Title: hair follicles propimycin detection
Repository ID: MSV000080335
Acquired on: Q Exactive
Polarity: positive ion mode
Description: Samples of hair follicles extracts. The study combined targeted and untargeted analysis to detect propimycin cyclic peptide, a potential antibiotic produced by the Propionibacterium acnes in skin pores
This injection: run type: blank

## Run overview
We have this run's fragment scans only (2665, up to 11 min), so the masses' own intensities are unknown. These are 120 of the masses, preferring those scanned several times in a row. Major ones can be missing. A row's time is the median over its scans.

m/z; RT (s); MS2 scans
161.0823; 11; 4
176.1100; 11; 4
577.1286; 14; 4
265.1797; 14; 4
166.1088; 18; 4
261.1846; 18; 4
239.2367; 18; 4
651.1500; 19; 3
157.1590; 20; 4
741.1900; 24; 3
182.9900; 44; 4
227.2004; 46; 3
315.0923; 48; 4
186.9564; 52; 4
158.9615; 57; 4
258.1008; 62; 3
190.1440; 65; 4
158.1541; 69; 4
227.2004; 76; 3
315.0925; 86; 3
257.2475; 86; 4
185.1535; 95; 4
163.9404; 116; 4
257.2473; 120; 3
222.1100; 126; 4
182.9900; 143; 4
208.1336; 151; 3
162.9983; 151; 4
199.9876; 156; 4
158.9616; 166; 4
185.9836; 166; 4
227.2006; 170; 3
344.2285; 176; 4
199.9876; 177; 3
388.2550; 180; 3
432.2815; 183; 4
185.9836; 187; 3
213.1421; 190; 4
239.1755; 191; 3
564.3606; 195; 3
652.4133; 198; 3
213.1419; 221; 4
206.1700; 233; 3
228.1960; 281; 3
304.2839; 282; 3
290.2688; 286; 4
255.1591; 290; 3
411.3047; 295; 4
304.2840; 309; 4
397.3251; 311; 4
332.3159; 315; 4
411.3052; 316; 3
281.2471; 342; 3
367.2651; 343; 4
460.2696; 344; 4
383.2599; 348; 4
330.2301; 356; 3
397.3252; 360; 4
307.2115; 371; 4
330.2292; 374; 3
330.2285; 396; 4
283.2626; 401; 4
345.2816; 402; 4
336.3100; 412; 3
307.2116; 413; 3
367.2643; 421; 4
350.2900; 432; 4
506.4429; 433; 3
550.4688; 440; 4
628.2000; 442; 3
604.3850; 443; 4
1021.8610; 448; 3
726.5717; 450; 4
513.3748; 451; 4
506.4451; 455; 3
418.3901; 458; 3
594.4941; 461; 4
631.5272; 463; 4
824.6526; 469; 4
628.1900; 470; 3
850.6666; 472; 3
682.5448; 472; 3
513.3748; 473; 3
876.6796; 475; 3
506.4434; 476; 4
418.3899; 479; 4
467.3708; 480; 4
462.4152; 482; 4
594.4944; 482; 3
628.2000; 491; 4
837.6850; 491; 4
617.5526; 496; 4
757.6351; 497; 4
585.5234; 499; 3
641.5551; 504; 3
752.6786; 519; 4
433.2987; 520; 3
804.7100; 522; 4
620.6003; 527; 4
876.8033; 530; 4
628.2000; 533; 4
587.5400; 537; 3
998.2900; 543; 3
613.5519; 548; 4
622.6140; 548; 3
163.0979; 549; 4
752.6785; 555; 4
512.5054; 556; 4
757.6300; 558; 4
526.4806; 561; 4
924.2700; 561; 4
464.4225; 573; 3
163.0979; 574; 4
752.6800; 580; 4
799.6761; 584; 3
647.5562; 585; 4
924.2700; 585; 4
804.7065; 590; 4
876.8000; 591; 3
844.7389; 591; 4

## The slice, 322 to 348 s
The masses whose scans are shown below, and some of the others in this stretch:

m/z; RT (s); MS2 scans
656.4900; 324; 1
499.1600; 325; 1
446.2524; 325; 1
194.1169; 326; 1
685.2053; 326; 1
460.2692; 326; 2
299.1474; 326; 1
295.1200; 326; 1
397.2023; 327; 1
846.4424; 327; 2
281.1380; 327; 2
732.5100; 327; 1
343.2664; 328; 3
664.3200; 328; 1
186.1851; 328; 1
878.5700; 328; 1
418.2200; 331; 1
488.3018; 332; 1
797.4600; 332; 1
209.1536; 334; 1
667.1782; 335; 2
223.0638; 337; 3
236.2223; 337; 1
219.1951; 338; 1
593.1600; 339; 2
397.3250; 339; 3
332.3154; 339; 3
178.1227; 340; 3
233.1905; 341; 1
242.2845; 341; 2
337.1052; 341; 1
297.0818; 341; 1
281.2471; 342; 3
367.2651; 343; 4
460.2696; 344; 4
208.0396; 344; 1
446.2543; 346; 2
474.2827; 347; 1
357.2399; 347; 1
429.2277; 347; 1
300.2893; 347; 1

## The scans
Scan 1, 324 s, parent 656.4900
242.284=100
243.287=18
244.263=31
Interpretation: Candidate ion formulas, none certain: C40H66NO6+, score 0.14.

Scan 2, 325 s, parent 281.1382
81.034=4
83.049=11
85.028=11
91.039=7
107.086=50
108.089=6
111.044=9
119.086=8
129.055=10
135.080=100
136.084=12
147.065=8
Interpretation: Fragment formulas: 135.080 C9H11O+, 129.055 C6H9O3+, 111.044 C6H7O2+, 107.086 C8H11+, 85.028 C4H5O2+, 83.049 C5H7O+. Composition C15H21O5+; not identified further. (p = 0.99).
Possible structures for C15H22O6 [M+H-H2O]+ (probability): 9% Cc1ccc(C2OC(CO)C(O)C(C(O)CO)O2)cc1C; 5% Cc1ccc(C2OCC(O)C(C(O)C(O)CO)O2)c(C)c1; 86% other

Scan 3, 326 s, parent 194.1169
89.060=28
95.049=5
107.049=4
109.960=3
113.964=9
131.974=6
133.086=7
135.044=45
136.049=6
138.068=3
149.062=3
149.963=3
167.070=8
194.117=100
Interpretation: Fragment formulas: 135.044 C8H7O2+, 107.049 C7H7O+, 95.049 C6H7O+. Composition C11H16NO2+; not identified further. (p = 0.99)

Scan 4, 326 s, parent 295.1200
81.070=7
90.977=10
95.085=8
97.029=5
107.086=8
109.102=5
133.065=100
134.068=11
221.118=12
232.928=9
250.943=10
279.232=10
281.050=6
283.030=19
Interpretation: Losses from the precursor: C2H2O3 to 221.118, C6H10O5 to 133.065. Best ion formula, uncertain: C15H19O6+. A better scan would help confirm this. (p = 0.66)

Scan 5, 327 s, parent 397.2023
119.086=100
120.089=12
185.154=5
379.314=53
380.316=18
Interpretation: Assigned ions: 185.154 C11H21O2+, 119.086 C9H11+. Composition C24H29O5+; not identified further. (p = 0.96).
Possible structures for C24H30O6 [M+H-H2O]+ (probability): 21% Dimethyldibenzylidene sorbitol, Cc1ccc(C2OC3COC(c4ccc(C)c(C)c4)OC3C(C(O)CO)O2)cc1C; 7% Cc1ccc(C)c(C2OC3COC(c4cc(C)ccc4C)OC3C(C(O)CO)O2)c1; 72% other

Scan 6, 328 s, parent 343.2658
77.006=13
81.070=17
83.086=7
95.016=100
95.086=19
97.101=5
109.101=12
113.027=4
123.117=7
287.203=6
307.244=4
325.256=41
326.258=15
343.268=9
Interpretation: Losses from the precursor: H2O to 325.256. Likely formula C20H38O2S ([M+H]+, ion C20H39O2S+). (p = 0.75).
Possible structures for C20H38O2S [M+H]+ (probability): 18% CCCCCC=CCC=CCCCCCCCCS(=O)CCO (in silico); 82% other

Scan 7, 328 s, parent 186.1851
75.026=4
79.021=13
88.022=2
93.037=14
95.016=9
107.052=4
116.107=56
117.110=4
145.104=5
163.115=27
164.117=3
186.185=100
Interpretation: Likely formula C11H23NO ([M+H]+, ion C11H24NO+).

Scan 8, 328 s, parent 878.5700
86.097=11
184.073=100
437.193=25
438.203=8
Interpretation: Fragment formulas: 184.073 C5H15NO4P+, 86.097 C5H12N+. Lipid: PC 44:12 (C52H80NO8P, [M+H]+).

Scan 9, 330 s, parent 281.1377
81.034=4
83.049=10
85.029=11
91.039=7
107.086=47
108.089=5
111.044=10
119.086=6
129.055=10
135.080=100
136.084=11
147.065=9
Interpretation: Assigned ions: 135.080 C9H11O+, 129.055 C6H9O3+, 111.044 C6H7O2+, 107.086 C8H11+, 85.029 C4H5O2+, 83.049 C5H7O+. Composition C15H21O5+; not identified further. (p = 0.99).
Possible structures for C15H22O6 [M+H-H2O]+ (probability): 9% Cc1ccc(C2OC(CO)C(O)C(C(O)CO)O2)cc1C; 5% Cc1ccc(C2OCC(O)C(C(O)C(O)CO)O2)c(C)c1; 86% other

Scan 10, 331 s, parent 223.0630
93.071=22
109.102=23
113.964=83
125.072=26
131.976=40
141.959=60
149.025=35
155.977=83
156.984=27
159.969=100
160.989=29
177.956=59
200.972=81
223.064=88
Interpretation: Likely inorganic or metal-containing ion. (p = 0.80)

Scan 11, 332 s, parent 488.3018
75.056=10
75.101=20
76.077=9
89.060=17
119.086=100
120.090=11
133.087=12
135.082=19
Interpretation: Peaks explained: 135.082 C9H11O+, 119.086 C9H11+, 76.077 C3H10NO+. Composition C28H42NO6+; not identified further. (p = 0.96)

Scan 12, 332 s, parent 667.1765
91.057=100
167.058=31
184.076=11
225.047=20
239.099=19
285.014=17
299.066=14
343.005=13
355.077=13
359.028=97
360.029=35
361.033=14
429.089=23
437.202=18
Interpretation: Likely siloxane background ion. (p = 0.95)

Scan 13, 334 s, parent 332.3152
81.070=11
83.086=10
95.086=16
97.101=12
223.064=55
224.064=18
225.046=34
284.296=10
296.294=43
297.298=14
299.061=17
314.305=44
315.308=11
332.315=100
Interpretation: Losses from the precursor: H2O to 314.305, 2 H2O to 296.294. Best ion formula, uncertain: C19H42NO3+. A better scan would help confirm this.

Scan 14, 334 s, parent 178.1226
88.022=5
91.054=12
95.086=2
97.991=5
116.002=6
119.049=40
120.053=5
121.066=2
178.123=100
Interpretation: Peaks explained: 119.049 C8H7O+, 95.086 C7H11+, 91.054 C7H7+. Composition C11H16NO+; not identified further. (p = 1.00)

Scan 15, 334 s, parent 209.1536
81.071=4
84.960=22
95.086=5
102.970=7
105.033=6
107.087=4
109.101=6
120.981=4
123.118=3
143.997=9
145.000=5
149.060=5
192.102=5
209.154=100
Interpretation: Best ion formula, uncertain: C13H21O2+.

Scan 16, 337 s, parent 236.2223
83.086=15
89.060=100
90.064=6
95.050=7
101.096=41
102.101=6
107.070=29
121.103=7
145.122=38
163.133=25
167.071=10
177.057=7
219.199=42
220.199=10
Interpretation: Fragment formulas: 107.070 C4H11O3+, 101.096 C6H13O+. [M+NH4]+ of C12H26O3, probably 1-[2-(2-butoxyethoxy)ethoxy]butane, CCCCOCCOCCOCCCC. (p = 0.78). Likely class: Organooxygen compounds.
Possible structures for C12H26O3 [M+NH4]+ (probability): 78% 1-[2-(2-butoxyethoxy)ethoxy]butane, CCCCOCCOCCOCCCC; 22% other

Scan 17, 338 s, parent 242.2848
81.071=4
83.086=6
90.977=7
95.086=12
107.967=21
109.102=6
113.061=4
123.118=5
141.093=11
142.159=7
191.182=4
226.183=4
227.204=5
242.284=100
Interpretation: Composition C16H36N+; not identified further. A better scan would help confirm this.

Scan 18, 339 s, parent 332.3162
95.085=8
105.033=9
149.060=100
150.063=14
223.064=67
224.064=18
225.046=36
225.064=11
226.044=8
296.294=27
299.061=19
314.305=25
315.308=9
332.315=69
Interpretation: Losses from the precursor: H2O to 314.305, 2 H2O to 296.294. Assigned ions: 314.305 C19H40NO2+, 296.294 C19H38NO+, 95.085 C7H11+. Best ion formula, uncertain: C19H42NO3+.

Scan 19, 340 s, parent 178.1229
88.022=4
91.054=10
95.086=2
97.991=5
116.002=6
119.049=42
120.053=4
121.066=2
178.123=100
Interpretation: Fragments: 119.049 C8H7O+, 91.054 C7H7+. Composition C11H16NO+; not identified further. (p = 1.00)

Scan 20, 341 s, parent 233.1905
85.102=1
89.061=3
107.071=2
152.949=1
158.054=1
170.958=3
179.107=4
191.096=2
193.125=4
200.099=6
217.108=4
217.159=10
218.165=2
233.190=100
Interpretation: Best ion formula, uncertain: C16H25O+. This ion alone may not settle the call.

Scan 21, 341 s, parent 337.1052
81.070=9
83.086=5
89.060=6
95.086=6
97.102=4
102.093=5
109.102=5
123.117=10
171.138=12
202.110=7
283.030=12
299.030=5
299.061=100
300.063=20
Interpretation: Fragments with one fitting formula: 109.102 C8H13+, 95.086 C7H11+, 89.060 C4H9O2+.

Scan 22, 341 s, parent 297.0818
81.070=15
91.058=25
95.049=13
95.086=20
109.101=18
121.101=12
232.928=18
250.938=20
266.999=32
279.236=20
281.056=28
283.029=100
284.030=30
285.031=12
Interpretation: No annotation.

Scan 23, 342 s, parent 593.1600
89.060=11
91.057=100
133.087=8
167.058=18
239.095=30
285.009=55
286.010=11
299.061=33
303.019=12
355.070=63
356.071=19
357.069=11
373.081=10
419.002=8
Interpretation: Likely siloxane background ion. (p = 0.95)

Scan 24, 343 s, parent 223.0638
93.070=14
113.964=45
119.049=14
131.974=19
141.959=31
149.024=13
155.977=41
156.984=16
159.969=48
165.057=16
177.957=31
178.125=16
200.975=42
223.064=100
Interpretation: Likely inorganic or metal-containing ion. A better scan would help confirm this. (p = 0.78)

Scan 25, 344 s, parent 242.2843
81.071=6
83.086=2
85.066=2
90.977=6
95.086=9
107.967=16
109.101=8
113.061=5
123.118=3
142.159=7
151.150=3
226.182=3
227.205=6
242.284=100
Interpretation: Fragment formulas: 142.159 C9H20N+, 83.086 C6H11+. Best ion formula, uncertain: C16H36N+.

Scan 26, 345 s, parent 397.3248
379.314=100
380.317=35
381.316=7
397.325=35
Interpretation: Losses from the precursor: H2O to 379.314. Candidate ion formulas, none certain: C26H41N2O+, score 0.29.

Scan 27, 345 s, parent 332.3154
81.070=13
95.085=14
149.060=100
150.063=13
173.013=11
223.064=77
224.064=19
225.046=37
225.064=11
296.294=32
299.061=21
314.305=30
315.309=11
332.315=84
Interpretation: Losses from the precursor: H2O to 314.305, 2 H2O to 296.294. Fragment formulas: 314.305 C19H40NO2+, 296.294 C19H38NO+, 95.085 C7H11+. Best ion formula, uncertain: C19H42NO3+.

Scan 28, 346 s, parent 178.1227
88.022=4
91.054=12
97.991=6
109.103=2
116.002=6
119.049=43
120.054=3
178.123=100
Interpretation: Fragment formulas: 119.049 C8H7O+, 109.103 C8H13+, 91.054 C7H7+. Composition C11H16NO+; not identified further. (p = 1.00)

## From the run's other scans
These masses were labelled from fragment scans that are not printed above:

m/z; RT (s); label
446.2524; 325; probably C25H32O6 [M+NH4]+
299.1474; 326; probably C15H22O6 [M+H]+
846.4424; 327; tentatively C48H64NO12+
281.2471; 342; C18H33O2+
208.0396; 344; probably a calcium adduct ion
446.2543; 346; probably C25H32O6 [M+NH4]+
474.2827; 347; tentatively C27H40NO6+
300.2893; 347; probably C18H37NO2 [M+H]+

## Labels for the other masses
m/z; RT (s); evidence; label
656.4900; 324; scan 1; unassigned
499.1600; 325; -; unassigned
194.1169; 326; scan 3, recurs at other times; C11H16NO2+ (perhaps background, or a peak's tail)
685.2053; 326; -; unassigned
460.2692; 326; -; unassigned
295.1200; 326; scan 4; tentatively C15H19O6+
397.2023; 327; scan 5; C24H29O5+
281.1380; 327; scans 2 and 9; C15H21O5+
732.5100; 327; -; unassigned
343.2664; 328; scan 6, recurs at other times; probably C20H38O2S [M+H]+ (perhaps background, or a peak's tail)
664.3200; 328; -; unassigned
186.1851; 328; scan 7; probably C11H23NO [M+H]+
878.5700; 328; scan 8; PC 44:12, C52H80NO8P [M+H]+
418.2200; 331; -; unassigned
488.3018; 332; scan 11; C28H42NO6+
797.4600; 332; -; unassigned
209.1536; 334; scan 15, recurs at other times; tentatively C13H21O2+ (perhaps background, or a peak's tail)
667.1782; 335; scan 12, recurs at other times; probably a siloxane background ion (perhaps background, or a peak's tail)
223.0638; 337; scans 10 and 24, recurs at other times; probably an inorganic or metal-containing ion (perhaps background, or a peak's tail)
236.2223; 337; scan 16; likely 1-[2-(2-butoxyethoxy)ethoxy]butane, C12H26O3 [M+NH4]+, usually a lab contaminant
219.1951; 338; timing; probably [M+H]+ of the molecule that gives 236.2223 (likely 1-[2-(2-butoxyethoxy)ethoxy]butane), usually a lab contaminant
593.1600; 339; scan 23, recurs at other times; probably a siloxane background ion (perhaps background, or a peak's tail)
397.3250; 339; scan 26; unassigned
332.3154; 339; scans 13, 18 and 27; tentatively C19H42NO3+
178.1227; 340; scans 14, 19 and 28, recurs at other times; C11H16NO+ (perhaps background, or a peak's tail)
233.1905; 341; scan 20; tentatively C16H25O+
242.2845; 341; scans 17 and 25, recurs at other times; probably C16H36N+ (perhaps background, or a peak's tail)
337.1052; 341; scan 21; unassigned
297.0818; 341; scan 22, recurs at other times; unassigned (perhaps background, or a peak's tail)
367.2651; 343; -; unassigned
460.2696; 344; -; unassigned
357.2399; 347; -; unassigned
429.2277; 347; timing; probably [M+H]+ of the molecule that gives 446.2543 (C25H32O6)

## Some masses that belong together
- At 337 s, 2 masses probably come from one molecule, likely 1-[2-(2-butoxyethoxy)ethoxy]butane (C12H26O3), usually a lab contaminant: 236.2223 [M+NH4]+ and 219.1951 [M+H]+.
- At 346 s, 2 masses probably come from one molecule, C25H32O6: 446.2543 [M+NH4]+ and 429.2277 [M+H]+.